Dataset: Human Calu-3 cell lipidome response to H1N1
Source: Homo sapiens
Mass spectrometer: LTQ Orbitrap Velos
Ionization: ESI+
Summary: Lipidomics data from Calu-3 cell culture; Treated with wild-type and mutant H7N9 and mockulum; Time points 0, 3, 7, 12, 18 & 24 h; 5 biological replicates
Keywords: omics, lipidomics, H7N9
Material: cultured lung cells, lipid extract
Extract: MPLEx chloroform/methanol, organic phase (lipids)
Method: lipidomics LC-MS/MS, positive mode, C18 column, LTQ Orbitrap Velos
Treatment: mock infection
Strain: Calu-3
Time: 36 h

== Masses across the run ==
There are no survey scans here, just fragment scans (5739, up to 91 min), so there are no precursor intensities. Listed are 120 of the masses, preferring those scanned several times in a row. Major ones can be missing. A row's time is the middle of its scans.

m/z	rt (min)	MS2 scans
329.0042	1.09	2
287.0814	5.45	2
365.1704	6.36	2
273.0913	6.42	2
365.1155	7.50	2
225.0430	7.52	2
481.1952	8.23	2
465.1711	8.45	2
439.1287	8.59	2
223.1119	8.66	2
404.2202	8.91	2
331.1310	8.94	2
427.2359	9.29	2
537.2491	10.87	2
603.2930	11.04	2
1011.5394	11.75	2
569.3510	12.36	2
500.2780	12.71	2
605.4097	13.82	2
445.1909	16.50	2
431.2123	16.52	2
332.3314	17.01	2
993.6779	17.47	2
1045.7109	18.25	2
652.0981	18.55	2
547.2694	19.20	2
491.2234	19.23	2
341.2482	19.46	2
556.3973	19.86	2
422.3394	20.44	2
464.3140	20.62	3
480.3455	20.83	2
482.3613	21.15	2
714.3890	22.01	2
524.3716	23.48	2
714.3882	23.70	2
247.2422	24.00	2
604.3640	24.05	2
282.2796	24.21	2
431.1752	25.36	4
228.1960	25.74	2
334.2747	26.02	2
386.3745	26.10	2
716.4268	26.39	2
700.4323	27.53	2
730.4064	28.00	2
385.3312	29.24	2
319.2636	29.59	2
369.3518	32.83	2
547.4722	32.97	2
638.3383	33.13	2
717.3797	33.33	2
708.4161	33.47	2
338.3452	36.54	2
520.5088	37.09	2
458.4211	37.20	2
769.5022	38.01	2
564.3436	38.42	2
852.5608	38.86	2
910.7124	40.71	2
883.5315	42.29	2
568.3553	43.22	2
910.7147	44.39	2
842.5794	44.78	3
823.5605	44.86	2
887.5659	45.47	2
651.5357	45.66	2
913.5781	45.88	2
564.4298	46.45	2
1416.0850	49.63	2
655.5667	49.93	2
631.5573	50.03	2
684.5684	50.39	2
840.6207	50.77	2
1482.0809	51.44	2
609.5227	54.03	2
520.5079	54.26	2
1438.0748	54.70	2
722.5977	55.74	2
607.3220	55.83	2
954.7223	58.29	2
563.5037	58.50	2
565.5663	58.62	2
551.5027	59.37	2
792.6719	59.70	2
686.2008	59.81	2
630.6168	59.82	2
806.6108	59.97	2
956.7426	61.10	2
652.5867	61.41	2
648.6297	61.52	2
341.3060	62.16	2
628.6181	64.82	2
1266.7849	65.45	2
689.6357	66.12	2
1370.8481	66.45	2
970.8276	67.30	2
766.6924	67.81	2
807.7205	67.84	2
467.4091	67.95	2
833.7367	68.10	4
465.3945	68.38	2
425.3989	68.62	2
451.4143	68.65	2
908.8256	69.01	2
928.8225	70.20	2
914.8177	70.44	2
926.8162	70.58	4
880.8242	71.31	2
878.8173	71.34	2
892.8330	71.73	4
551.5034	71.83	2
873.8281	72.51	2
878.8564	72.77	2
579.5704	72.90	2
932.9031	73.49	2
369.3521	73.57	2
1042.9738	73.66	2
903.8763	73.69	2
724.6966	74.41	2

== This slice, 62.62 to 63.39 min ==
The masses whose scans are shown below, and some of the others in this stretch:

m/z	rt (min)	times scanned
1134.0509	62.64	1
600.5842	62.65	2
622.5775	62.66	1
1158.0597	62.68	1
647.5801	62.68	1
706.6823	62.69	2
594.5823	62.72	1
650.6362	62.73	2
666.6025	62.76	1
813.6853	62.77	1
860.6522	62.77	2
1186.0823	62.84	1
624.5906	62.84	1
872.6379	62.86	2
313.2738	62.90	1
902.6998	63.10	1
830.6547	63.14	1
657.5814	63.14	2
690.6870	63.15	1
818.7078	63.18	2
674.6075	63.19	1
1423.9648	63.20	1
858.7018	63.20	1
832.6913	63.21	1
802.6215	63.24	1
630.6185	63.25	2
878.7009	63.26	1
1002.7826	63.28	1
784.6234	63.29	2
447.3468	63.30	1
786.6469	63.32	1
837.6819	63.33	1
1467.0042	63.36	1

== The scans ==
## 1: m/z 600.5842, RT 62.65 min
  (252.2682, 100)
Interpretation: Candidate ion formulas, none certain: C37H79NO2P+ 0.11. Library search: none.

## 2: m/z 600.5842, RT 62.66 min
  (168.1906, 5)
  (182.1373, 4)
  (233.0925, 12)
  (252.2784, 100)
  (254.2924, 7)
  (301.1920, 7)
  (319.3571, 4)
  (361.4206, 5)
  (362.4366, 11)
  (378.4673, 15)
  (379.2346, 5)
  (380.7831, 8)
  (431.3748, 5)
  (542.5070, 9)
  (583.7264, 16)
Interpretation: Best ion formula, uncertain: C37H76NO4+. The selected precursor is its M+2 isotope peak.

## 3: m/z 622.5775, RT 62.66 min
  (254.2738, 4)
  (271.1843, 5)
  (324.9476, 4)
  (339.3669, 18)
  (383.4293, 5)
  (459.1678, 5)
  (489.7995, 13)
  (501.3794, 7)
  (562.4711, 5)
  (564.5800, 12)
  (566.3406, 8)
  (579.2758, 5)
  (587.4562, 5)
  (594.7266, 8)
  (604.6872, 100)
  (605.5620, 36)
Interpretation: Best ion formula, uncertain: C39H76NO4+. This ion alone may not settle the call. Much of the strong signal is not assigned to this ion.

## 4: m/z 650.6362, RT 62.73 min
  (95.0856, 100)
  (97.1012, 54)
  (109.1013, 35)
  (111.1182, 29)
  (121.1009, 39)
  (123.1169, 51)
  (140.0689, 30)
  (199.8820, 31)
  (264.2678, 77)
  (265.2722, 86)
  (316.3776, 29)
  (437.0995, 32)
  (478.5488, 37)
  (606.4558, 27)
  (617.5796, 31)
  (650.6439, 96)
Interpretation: A weak lead: Cer 42:2;O2, C42H81NO3, [M+H]+. The selected precursor is its M+2 isotope peak. (p = 0.61)

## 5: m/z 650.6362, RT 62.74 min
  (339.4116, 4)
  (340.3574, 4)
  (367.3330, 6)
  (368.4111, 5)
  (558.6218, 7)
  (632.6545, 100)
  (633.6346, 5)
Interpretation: Best ion formula, uncertain: C42H82NO3+. The selected precursor is its M+2 isotope peak.

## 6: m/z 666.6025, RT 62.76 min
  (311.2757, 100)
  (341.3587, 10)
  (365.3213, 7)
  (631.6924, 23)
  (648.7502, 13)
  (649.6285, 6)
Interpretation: Best ion formula, uncertain: C41H80NO5+.

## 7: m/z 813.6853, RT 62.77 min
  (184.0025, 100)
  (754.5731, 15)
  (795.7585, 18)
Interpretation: Best ion formula, uncertain: C47H94N2O6P+.

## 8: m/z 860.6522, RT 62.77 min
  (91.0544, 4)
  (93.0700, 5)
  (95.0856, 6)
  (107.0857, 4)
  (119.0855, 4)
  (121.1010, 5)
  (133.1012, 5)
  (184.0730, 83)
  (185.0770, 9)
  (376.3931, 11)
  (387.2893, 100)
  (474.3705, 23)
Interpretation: The ion is C51H91NO7P+. (p = 0.93).
Annotated peaks: m/z 91.0544 C7H7+; m/z 93.0700 C7H9+; m/z 95.0856 C7H11+; m/z 107.0857 C8H11+; m/z 119.0855 C9H11+; m/z 121.1010 C9H13+; m/z 133.1012 C10H13+; m/z 184.0730 C5H15NO4P+; m/z 376.3931 C26H50N+; m/z 387.2893 C25H39O3+; m/z 474.3705 C26H53NO4P+

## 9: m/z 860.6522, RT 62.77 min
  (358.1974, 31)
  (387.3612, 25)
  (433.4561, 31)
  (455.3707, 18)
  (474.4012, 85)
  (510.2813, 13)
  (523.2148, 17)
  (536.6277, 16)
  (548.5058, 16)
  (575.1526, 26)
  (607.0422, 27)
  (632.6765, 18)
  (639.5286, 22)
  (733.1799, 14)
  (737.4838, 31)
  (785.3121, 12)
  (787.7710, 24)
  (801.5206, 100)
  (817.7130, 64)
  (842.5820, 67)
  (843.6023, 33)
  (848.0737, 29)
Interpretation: The ion is C51H91NO7P+. This scan alone may not settle the call.

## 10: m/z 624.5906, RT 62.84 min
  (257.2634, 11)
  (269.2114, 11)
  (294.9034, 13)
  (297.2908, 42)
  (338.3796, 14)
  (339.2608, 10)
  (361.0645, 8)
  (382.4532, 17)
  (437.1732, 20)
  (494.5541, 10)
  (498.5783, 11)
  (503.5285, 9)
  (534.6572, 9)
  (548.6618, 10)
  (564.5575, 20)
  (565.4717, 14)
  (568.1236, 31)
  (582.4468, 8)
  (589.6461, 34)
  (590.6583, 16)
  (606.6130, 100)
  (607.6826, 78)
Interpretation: Best ion formula, uncertain: C39H78NO4+. This scan alone may not settle the call. Much of the strong signal is not assigned to this ion.

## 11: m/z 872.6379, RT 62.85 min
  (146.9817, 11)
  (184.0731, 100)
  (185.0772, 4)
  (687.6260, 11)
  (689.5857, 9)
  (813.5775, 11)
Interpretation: Likely formula C48H90NO10P ([M+H]+, ion C48H91NO10P+). (p = 0.75).
Annotated peaks: m/z 184.0731 C5H15NO4P+; m/z 687.6260 C45H83O4+ loss of C3H8NO6P

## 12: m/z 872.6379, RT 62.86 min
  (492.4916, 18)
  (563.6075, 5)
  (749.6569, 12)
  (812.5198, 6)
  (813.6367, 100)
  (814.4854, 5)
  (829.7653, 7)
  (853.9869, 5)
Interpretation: Best ion formula, uncertain: C48H91NO10P+. This scan alone may not settle the call. (p = 0.74).
Annotated peaks: m/z 813.6367 C47H90O8P+ loss of CHNO2

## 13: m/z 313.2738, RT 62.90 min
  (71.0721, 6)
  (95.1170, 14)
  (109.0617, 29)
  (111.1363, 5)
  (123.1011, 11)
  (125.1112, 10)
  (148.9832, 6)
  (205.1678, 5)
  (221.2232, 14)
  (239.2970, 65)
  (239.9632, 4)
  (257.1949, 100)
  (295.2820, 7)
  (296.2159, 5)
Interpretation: Best ion formula, uncertain: C19H37O3+. This scan alone may not settle the call.

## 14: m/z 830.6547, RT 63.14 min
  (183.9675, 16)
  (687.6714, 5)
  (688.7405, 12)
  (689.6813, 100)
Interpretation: Best ion formula, uncertain: C47H91NO8P+. The selected precursor is its M+2 isotope peak. (p = 0.74)

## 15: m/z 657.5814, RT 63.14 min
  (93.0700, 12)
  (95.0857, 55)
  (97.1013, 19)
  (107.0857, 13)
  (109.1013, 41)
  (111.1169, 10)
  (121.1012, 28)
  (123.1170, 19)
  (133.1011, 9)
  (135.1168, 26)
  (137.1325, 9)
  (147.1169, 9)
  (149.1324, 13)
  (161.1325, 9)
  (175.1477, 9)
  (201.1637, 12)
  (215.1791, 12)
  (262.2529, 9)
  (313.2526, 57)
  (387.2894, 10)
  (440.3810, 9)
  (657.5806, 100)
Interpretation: Best ion formula, uncertain: C43H77O4+. (p = 0.84).
Annotated peaks: m/z 93.0700 C7H9+; m/z 95.0857 C7H11+; m/z 97.1013 C7H13+; m/z 107.0857 C8H11+; m/z 109.1013 C8H13+; m/z 111.1169 C8H15+; m/z 121.1012 C9H13+; m/z 123.1170 C9H15+; m/z 133.1011 C10H13+; m/z 135.1168 C10H15+; m/z 137.1325 C10H17+; m/z 147.1169 C11H15+; m/z 149.1324 C11H17+; m/z 161.1325 C12H17+; m/z 175.1477 C13H19+; m/z 201.1637 C15H21+; m/z 215.1791 C16H23+; m/z 313.2526 C22H33O+; m/z 387.2894 C25H39O3+; m/z 657.5806 C43H77O4+ precursor

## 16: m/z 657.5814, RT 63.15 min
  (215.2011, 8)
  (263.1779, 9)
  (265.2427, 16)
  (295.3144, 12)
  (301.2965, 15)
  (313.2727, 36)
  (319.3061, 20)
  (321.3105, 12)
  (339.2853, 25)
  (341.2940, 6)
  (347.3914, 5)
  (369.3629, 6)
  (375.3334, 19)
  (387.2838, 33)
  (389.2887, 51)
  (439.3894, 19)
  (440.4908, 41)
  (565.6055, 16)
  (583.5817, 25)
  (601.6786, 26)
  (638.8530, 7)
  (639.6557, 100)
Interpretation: Best ion formula, uncertain: C43H77O4+. This scan alone may not settle the call. Much of the strong signal is not assigned to this ion.

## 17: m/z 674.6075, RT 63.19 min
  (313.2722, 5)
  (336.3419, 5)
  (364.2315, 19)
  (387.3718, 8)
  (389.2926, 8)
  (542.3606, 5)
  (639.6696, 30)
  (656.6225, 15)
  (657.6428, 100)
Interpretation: Best ion formula, uncertain: C43H80NO4+. This ion alone may not settle the call. Much of the strong signal is not assigned to this ion.

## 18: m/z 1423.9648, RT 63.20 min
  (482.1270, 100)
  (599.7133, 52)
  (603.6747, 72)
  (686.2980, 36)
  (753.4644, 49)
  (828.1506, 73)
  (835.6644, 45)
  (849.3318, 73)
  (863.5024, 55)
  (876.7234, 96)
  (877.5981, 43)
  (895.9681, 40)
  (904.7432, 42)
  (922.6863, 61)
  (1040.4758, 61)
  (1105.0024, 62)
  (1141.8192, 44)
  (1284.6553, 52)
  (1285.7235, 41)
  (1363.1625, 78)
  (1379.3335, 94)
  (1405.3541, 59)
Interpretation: Best ion formula, uncertain: C79H141O17P2+. This ion alone may not settle the call.

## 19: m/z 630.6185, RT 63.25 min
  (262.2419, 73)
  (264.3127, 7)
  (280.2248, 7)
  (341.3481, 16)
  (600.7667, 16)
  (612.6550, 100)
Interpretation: Best ion formula, uncertain: C42H80NO2+. Much of the strong signal is not assigned to this ion.

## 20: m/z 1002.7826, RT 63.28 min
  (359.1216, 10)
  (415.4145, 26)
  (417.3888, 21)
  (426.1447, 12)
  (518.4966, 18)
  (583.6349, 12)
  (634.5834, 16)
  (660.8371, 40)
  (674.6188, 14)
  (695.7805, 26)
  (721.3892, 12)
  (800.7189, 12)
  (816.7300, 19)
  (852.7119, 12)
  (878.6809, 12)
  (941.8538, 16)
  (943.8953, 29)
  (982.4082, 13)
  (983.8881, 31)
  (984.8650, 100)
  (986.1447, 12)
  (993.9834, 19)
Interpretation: Best ion formula, uncertain: C56H108NO13+. This scan alone may not settle the call.

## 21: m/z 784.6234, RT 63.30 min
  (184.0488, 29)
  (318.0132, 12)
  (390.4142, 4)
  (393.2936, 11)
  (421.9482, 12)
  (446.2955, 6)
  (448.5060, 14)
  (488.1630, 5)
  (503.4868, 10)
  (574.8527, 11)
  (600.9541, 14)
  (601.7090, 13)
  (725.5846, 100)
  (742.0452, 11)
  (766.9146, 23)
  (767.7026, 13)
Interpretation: The ion is C45H87NO7P+. This scan alone may not settle the call.

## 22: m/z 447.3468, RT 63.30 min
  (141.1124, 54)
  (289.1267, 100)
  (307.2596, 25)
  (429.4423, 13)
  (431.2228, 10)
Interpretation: Best ion formula, uncertain: C28H47O4+. This scan alone may not settle the call. Much of the strong signal is not assigned to this ion.

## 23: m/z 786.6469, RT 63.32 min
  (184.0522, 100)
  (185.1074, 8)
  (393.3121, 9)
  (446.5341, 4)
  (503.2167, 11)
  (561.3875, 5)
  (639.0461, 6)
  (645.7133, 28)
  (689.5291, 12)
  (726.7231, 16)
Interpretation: A weak lead: SM 39:3;O2, C44H85N2O6P, [M+NH4]+. This scan alone may not settle the call. (p = 0.66).
Annotated peaks: m/z 185.1074 C12H13N2+

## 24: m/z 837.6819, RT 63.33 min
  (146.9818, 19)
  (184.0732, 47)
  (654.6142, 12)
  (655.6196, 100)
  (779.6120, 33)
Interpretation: The ion is C47H95N2NaO6P+. (p = 0.96).
Annotated peaks: m/z 146.9818 C2H5NaO4P+; m/z 654.6142 C42H81NNaO2+ loss of C5H14NO4P

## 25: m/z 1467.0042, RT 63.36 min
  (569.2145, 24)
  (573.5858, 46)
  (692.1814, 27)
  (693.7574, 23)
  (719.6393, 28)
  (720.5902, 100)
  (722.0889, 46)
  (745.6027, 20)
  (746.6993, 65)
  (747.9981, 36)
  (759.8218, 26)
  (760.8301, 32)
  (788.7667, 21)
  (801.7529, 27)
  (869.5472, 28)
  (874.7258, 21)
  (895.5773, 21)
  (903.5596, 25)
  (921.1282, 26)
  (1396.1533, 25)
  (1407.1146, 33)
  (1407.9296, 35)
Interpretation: Best ion formula, uncertain: C81H146NO17P2+. Much of the strong signal is not assigned to this ion.

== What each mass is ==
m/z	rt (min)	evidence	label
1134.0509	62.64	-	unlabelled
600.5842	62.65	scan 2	perhaps an isotope peak of C37H76NO4+
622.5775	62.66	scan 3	tentatively C39H76NO4+ (the spectrum may be mixed)
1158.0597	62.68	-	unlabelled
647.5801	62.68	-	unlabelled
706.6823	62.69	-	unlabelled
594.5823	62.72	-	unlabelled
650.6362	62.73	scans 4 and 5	perhaps an isotope peak of C42H82NO3+
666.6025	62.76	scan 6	tentatively C41H80NO5+
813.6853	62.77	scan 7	tentatively C47H94N2O6P+
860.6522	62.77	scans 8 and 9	C51H91NO7P+
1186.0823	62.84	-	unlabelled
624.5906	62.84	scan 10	tentatively C39H78NO4+ (the spectrum may be mixed)
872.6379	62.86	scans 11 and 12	probably C48H90NO10P [M+H]+
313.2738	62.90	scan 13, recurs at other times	tentatively C19H37O3+ (perhaps background, or a peak's tail)
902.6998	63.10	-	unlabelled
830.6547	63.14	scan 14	perhaps an isotope peak of C47H91NO8P+
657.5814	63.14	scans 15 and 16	tentatively C43H77O4+
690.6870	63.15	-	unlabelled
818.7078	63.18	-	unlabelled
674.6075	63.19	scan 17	tentatively C43H80NO4+ (the spectrum may be mixed)
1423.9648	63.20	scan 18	tentatively C79H141O17P2+
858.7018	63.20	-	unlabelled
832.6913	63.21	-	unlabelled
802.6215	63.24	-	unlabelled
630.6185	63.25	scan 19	tentatively C42H80NO2+ (the spectrum may be mixed)
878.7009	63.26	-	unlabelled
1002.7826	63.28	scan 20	tentatively C56H108NO13+
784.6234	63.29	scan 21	probably C45H87NO7P+
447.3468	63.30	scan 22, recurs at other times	tentatively C28H47O4+ (the spectrum may be mixed) (perhaps background, or a peak's tail)
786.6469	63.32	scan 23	tentatively SM 39:3;O2, C44H85N2O6P [M+NH4]+
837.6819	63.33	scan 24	C47H95N2NaO6P+
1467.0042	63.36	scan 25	tentatively C81H146NO17P2+ (the spectrum may be mixed)